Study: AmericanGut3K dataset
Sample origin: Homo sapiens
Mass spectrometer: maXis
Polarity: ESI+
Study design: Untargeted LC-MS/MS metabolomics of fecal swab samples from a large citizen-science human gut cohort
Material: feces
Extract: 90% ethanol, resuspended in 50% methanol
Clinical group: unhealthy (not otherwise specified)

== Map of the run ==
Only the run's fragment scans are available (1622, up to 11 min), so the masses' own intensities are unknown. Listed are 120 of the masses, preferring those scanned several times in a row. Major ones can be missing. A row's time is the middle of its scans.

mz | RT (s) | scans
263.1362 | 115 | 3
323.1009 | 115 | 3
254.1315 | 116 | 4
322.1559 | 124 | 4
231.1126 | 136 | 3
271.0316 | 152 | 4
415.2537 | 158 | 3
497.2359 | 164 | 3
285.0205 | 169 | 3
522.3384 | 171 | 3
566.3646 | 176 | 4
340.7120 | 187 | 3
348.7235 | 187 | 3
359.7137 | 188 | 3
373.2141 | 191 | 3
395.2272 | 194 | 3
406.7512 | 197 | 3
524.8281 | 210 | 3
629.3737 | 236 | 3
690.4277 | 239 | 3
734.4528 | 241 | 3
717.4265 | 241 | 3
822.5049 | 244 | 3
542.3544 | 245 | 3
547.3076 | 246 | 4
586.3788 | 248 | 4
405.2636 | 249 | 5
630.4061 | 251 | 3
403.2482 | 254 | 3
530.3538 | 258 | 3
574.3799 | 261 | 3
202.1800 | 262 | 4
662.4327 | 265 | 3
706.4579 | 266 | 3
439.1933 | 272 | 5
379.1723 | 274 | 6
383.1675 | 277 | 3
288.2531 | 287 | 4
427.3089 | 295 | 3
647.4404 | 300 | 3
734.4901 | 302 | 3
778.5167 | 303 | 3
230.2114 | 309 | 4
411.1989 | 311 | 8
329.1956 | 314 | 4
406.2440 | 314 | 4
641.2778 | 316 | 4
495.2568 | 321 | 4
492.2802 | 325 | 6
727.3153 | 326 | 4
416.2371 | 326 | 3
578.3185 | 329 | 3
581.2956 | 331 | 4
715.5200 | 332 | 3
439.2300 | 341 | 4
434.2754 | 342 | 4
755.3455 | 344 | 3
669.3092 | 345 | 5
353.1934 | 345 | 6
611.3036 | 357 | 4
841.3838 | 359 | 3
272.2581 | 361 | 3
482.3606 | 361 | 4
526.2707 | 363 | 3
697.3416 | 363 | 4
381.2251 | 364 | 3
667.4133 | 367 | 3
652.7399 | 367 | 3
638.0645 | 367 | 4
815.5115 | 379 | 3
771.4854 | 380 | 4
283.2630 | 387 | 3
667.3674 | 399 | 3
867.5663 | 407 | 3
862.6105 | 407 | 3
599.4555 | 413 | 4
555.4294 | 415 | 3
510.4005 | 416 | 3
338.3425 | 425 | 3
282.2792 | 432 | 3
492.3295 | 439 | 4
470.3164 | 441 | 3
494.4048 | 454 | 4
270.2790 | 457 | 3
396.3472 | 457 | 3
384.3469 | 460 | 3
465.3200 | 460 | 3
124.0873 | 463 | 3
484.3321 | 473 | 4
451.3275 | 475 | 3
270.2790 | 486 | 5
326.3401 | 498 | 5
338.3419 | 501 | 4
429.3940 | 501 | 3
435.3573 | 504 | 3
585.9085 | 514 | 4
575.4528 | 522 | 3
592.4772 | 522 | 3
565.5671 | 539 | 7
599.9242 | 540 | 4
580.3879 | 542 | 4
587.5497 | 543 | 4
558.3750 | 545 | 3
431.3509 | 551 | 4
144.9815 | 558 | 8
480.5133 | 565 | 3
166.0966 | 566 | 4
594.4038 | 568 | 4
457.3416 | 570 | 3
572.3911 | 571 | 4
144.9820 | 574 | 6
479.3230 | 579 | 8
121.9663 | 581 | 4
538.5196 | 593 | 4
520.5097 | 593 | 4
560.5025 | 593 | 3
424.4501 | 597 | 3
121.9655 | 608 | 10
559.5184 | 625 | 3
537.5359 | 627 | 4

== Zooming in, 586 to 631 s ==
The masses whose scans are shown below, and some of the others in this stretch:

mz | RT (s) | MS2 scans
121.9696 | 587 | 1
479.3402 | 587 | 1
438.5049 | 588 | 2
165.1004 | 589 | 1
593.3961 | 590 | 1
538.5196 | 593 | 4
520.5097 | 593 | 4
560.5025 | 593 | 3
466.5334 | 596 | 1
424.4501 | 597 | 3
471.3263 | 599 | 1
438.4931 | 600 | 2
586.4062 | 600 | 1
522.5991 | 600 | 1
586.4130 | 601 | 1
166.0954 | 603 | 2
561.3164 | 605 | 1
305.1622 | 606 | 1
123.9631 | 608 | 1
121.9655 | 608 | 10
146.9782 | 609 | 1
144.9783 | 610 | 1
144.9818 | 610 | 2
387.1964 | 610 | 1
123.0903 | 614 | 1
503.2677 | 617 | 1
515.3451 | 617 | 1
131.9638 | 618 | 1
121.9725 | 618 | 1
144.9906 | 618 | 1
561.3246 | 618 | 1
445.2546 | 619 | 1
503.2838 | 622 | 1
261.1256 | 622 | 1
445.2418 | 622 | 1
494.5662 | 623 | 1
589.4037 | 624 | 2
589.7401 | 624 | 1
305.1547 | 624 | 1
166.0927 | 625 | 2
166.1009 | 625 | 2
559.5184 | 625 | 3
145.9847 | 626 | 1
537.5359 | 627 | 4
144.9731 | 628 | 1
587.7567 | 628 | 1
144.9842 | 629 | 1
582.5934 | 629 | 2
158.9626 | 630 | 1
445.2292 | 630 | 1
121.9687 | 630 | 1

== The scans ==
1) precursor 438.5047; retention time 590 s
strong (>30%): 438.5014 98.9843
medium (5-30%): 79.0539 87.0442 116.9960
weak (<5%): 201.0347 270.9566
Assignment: Likely inorganic or metal-containing ion. Confidence 0.80.

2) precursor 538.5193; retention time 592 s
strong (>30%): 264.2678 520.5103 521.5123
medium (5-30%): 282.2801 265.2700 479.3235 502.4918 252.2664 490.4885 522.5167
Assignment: [M+H]+ of Cer 18:1;O2/16:0, C34H67NO3 (rule-based lipid annotation).
Peaks:
- m/z 520.5103 C34H66NO2+ (loss of H2O)
- m/z 282.2801 C18H36NO+
- m/z 264.2678 C18H34N+

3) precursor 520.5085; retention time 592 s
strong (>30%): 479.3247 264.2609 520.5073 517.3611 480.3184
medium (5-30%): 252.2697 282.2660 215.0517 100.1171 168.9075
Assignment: The ion is C34H66NO2+. A better scan would help confirm this. Much of the strong signal is not assigned to this ion.

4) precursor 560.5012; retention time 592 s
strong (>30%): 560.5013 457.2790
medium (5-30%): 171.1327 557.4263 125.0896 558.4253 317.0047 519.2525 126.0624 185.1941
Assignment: Appears at about the same time as scan 2, and the two masses fit one molecule, C34H67NO3, as [M+H]+ there and [M+Na]+ here. Without that clue: Tentative composition C36H66NO3+. A better scan would help confirm this.

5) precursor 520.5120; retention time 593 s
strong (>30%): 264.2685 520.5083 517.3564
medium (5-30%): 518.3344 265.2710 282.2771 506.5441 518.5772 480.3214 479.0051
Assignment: The ion is C34H66NO2+. A better scan would help confirm this.

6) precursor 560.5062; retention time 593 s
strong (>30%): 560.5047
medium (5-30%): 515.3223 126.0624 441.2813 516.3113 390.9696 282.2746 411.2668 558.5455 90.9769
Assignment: Elutes with scan 2, and the two masses fit one molecule, C34H67NO3, as [M+H]+ there and [M+Na]+ here. Going by this scan only: Tentative composition C36H66NO3+. A better scan would help confirm this.

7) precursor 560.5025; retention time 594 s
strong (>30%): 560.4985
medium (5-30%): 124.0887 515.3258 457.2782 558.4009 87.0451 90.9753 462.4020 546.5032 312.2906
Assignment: Elutes with scan 2, and together they fit one molecule, C34H67NO3, as [M+H]+ there and [M+Na]+ here. Going by this scan only: Tentative composition C36H66NO3+. A better scan would help confirm this.

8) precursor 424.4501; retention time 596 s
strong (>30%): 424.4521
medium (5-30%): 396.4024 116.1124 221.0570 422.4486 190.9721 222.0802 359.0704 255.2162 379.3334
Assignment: Tentative composition C28H58NO+. A better scan would help confirm this.

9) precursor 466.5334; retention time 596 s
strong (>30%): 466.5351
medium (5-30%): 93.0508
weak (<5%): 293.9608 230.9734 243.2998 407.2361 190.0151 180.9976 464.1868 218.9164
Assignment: Tentative composition C32H68N+. A better scan would help confirm this.

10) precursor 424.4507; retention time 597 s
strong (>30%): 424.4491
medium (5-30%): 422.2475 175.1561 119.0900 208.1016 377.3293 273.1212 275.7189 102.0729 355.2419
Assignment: Tentative composition C28H58NO+. A better scan would help confirm this.

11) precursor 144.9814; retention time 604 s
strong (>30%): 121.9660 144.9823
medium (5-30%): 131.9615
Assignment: Likely inorganic or metal-containing ion. Confidence 0.80.

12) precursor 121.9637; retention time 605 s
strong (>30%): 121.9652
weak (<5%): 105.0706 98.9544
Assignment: Likely inorganic or metal-containing ion. A better scan would help confirm this. Confidence 0.75.

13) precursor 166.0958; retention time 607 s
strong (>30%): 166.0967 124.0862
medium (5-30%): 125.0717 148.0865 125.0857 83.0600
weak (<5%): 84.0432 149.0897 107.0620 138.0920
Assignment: Likely formula C8H11N3O ([M+H]+, ion C8H12N3O+). Confidence 0.88.
Peaks:
- m/z 166.0967 precursor
- m/z 148.0865 C8H10N3+ (loss of H2O)
- m/z 125.0717 C6H9N2O+ (loss of C2H3N)
- m/z 124.0862 C6H10N3+ (loss of C2H2O)
- m/z 84.0432 C4H6NO+ (loss of C4H6N2)
- m/z 83.0600 C4H7N2+ (loss of C4H5NO)
Structure candidates for C8H11N3O [M+H]+, most likely first:
- 8% CC(=O)Nc1ccc(C)c(N)n1 (in silico)
- 4% CC(=O)Nc1cc(C)cc(N)n1 (in silico)
- 3% CC(=O)Nc1nc(N)ccc1C (in silico)
- 85% none of these

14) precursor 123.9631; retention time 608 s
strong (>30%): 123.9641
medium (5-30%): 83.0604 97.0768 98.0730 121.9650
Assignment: Likely inorganic or metal-containing ion. A better scan would help confirm this. Confidence 0.65.

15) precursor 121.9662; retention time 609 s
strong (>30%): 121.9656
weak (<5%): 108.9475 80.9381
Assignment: Likely inorganic or metal-containing ion. Confidence 0.80.

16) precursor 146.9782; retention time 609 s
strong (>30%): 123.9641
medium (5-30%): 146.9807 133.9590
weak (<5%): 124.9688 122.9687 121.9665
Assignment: Likely inorganic or metal-containing ion. Confidence 0.80.

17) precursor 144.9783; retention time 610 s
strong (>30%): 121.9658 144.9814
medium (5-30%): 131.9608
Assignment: Likely inorganic or metal-containing ion. A better scan would help confirm this. Confidence 0.60.

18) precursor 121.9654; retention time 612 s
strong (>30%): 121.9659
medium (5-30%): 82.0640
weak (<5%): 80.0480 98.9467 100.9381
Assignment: Likely inorganic or metal-containing ion. A better scan would help confirm this. Confidence 0.66.

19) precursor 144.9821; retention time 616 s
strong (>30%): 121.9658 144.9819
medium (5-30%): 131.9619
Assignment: Likely inorganic or metal-containing ion. Confidence 0.80.

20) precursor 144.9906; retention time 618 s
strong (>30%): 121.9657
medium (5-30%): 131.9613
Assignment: Likely inorganic or metal-containing ion. A better scan would help confirm this. Confidence 0.56.

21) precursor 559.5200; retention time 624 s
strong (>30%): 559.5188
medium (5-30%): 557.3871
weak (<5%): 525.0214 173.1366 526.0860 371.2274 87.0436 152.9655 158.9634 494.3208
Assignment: Tentative composition C34H68N2NaO2+. This ion alone may not settle the call.

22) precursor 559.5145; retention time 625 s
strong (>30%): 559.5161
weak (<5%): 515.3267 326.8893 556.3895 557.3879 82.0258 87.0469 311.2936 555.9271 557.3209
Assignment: Tentative composition C34H68N2NaO2+. This ion alone may not settle the call.

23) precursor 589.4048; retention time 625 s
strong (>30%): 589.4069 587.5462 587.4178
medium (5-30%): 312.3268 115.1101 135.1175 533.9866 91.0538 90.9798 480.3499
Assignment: Low-mass fragments fit 135.1175 C10H15+, 91.0538 C7H7+. Possible markers: 91.0538 (benzyl or tropylium). No confident formula. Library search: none.

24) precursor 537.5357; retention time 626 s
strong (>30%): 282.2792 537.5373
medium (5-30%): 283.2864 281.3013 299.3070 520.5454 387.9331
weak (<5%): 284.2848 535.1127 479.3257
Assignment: [M+H]+ of C34H68N2O2; a weak lead is N-[2-(hexadecanoylamino)ethyl]hexadecanamide, CCCCCCCCCCCCCCCC(=O)NCCNC(=O)CCCCCCCCCCCCCCC or something close to it. Confidence 0.68. Likely class: Fatty Acyls.
Peaks:
- m/z 537.5373 precursor
- m/z 282.2792 C18H36NO+

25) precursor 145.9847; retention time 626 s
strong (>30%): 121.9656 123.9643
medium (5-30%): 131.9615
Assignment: Likely inorganic or metal-containing ion. Confidence 0.80.

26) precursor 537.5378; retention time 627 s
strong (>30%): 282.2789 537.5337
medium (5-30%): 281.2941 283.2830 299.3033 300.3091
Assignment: [M+H]+ of C34H68N2O2; a weak lead is N-[2-(hexadecanoylamino)ethyl]hexadecanamide, CCCCCCCCCCCCCCCC(=O)NCCNC(=O)CCCCCCCCCCCCCCC or something close to it. A better scan would help confirm this. Confidence 0.53.
Peaks:
- m/z 537.5337 precursor
- m/z 299.3033 C18H39N2O+
- m/z 282.2789 C18H36NO+
- m/z 281.2941 C18H37N2+

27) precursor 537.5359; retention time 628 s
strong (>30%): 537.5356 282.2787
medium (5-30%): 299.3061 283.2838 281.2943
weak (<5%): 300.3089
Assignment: [M+H]+ of C34H68N2O2; a weak lead is N-[2-(hexadecanoylamino)ethyl]hexadecanamide, CCCCCCCCCCCCCCCC(=O)NCCNC(=O)CCCCCCCCCCCCCCC or something close to it. Confidence 0.68. Likely class: Fatty Acyls.
Peaks:
- m/z 537.5356 precursor
- m/z 299.3061 C18H39N2O+
- m/z 282.2787 C18H36NO+
- m/z 281.2943 C18H37N2+

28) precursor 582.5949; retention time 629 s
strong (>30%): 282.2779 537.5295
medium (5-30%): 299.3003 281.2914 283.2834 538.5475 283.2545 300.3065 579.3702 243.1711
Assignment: Tentative composition C36H76N3O2+. A better scan would help confirm this. Much of the strong signal is not assigned to this ion.

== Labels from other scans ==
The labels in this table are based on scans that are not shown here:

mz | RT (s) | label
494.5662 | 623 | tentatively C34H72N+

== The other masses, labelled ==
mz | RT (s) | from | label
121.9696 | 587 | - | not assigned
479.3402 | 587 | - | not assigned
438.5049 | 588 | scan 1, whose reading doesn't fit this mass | not assigned
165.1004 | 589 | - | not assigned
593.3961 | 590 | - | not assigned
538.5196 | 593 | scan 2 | Cer 18:1;O2/16:0, C34H67NO3 [M+H]+
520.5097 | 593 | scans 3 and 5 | probably C34H66NO2+ (the spectrum may be mixed)
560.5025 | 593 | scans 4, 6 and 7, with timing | tentatively C36H66NO3+, though it may just be [M+Na]+ of the molecule that gives 538.5196 (Cer 18:1;O2/16:0)
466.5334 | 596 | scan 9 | tentatively C32H68N+
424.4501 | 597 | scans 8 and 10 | tentatively C28H58NO+
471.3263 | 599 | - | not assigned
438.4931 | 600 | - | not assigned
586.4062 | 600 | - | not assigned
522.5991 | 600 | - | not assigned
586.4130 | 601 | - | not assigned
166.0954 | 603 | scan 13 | probably C8H11N3O [M+H]+
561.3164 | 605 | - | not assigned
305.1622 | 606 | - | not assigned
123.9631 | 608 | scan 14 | probably an inorganic or metal-containing ion
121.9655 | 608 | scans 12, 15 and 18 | probably an inorganic or metal-containing ion
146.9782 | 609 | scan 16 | probably an inorganic or metal-containing ion
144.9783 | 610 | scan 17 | probably an inorganic or metal-containing ion
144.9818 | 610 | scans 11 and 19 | probably an inorganic or metal-containing ion
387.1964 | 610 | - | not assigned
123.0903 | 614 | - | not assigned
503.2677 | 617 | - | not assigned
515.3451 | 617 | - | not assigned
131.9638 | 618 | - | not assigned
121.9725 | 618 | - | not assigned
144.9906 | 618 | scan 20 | probably an inorganic or metal-containing ion
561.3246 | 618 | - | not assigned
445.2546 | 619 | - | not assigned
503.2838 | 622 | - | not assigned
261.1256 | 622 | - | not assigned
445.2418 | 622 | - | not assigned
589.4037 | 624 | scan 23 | not assigned
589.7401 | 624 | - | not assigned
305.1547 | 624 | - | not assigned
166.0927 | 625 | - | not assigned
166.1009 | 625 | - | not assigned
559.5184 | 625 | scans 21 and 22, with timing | probably [M+Na]+ of the molecule that gives 537.5359 (tentatively N-[2-(hexadecanoylamino)ethyl]hexadecanamide or an isomer), usually a lab contaminant
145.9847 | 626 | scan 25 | probably an inorganic or metal-containing ion
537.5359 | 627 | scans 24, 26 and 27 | tentatively N-[2-(hexadecanoylamino)ethyl]hexadecanamide or an isomer, C34H68N2O2 [M+H]+, usually a lab contaminant
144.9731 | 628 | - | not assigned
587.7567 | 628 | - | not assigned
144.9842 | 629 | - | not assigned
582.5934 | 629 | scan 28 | tentatively C36H76N3O2+ (the spectrum may be mixed)
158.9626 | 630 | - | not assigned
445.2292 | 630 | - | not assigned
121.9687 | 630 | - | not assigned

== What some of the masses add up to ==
- At 627 s, 2 masses probably come from one molecule, tentatively N-[2-(hexadecanoylamino)ethyl]hexadecanamide or an isomer (C34H68N2O2), usually a lab contaminant: 537.5359 [M+H]+ and 559.5184 [M+Na]+.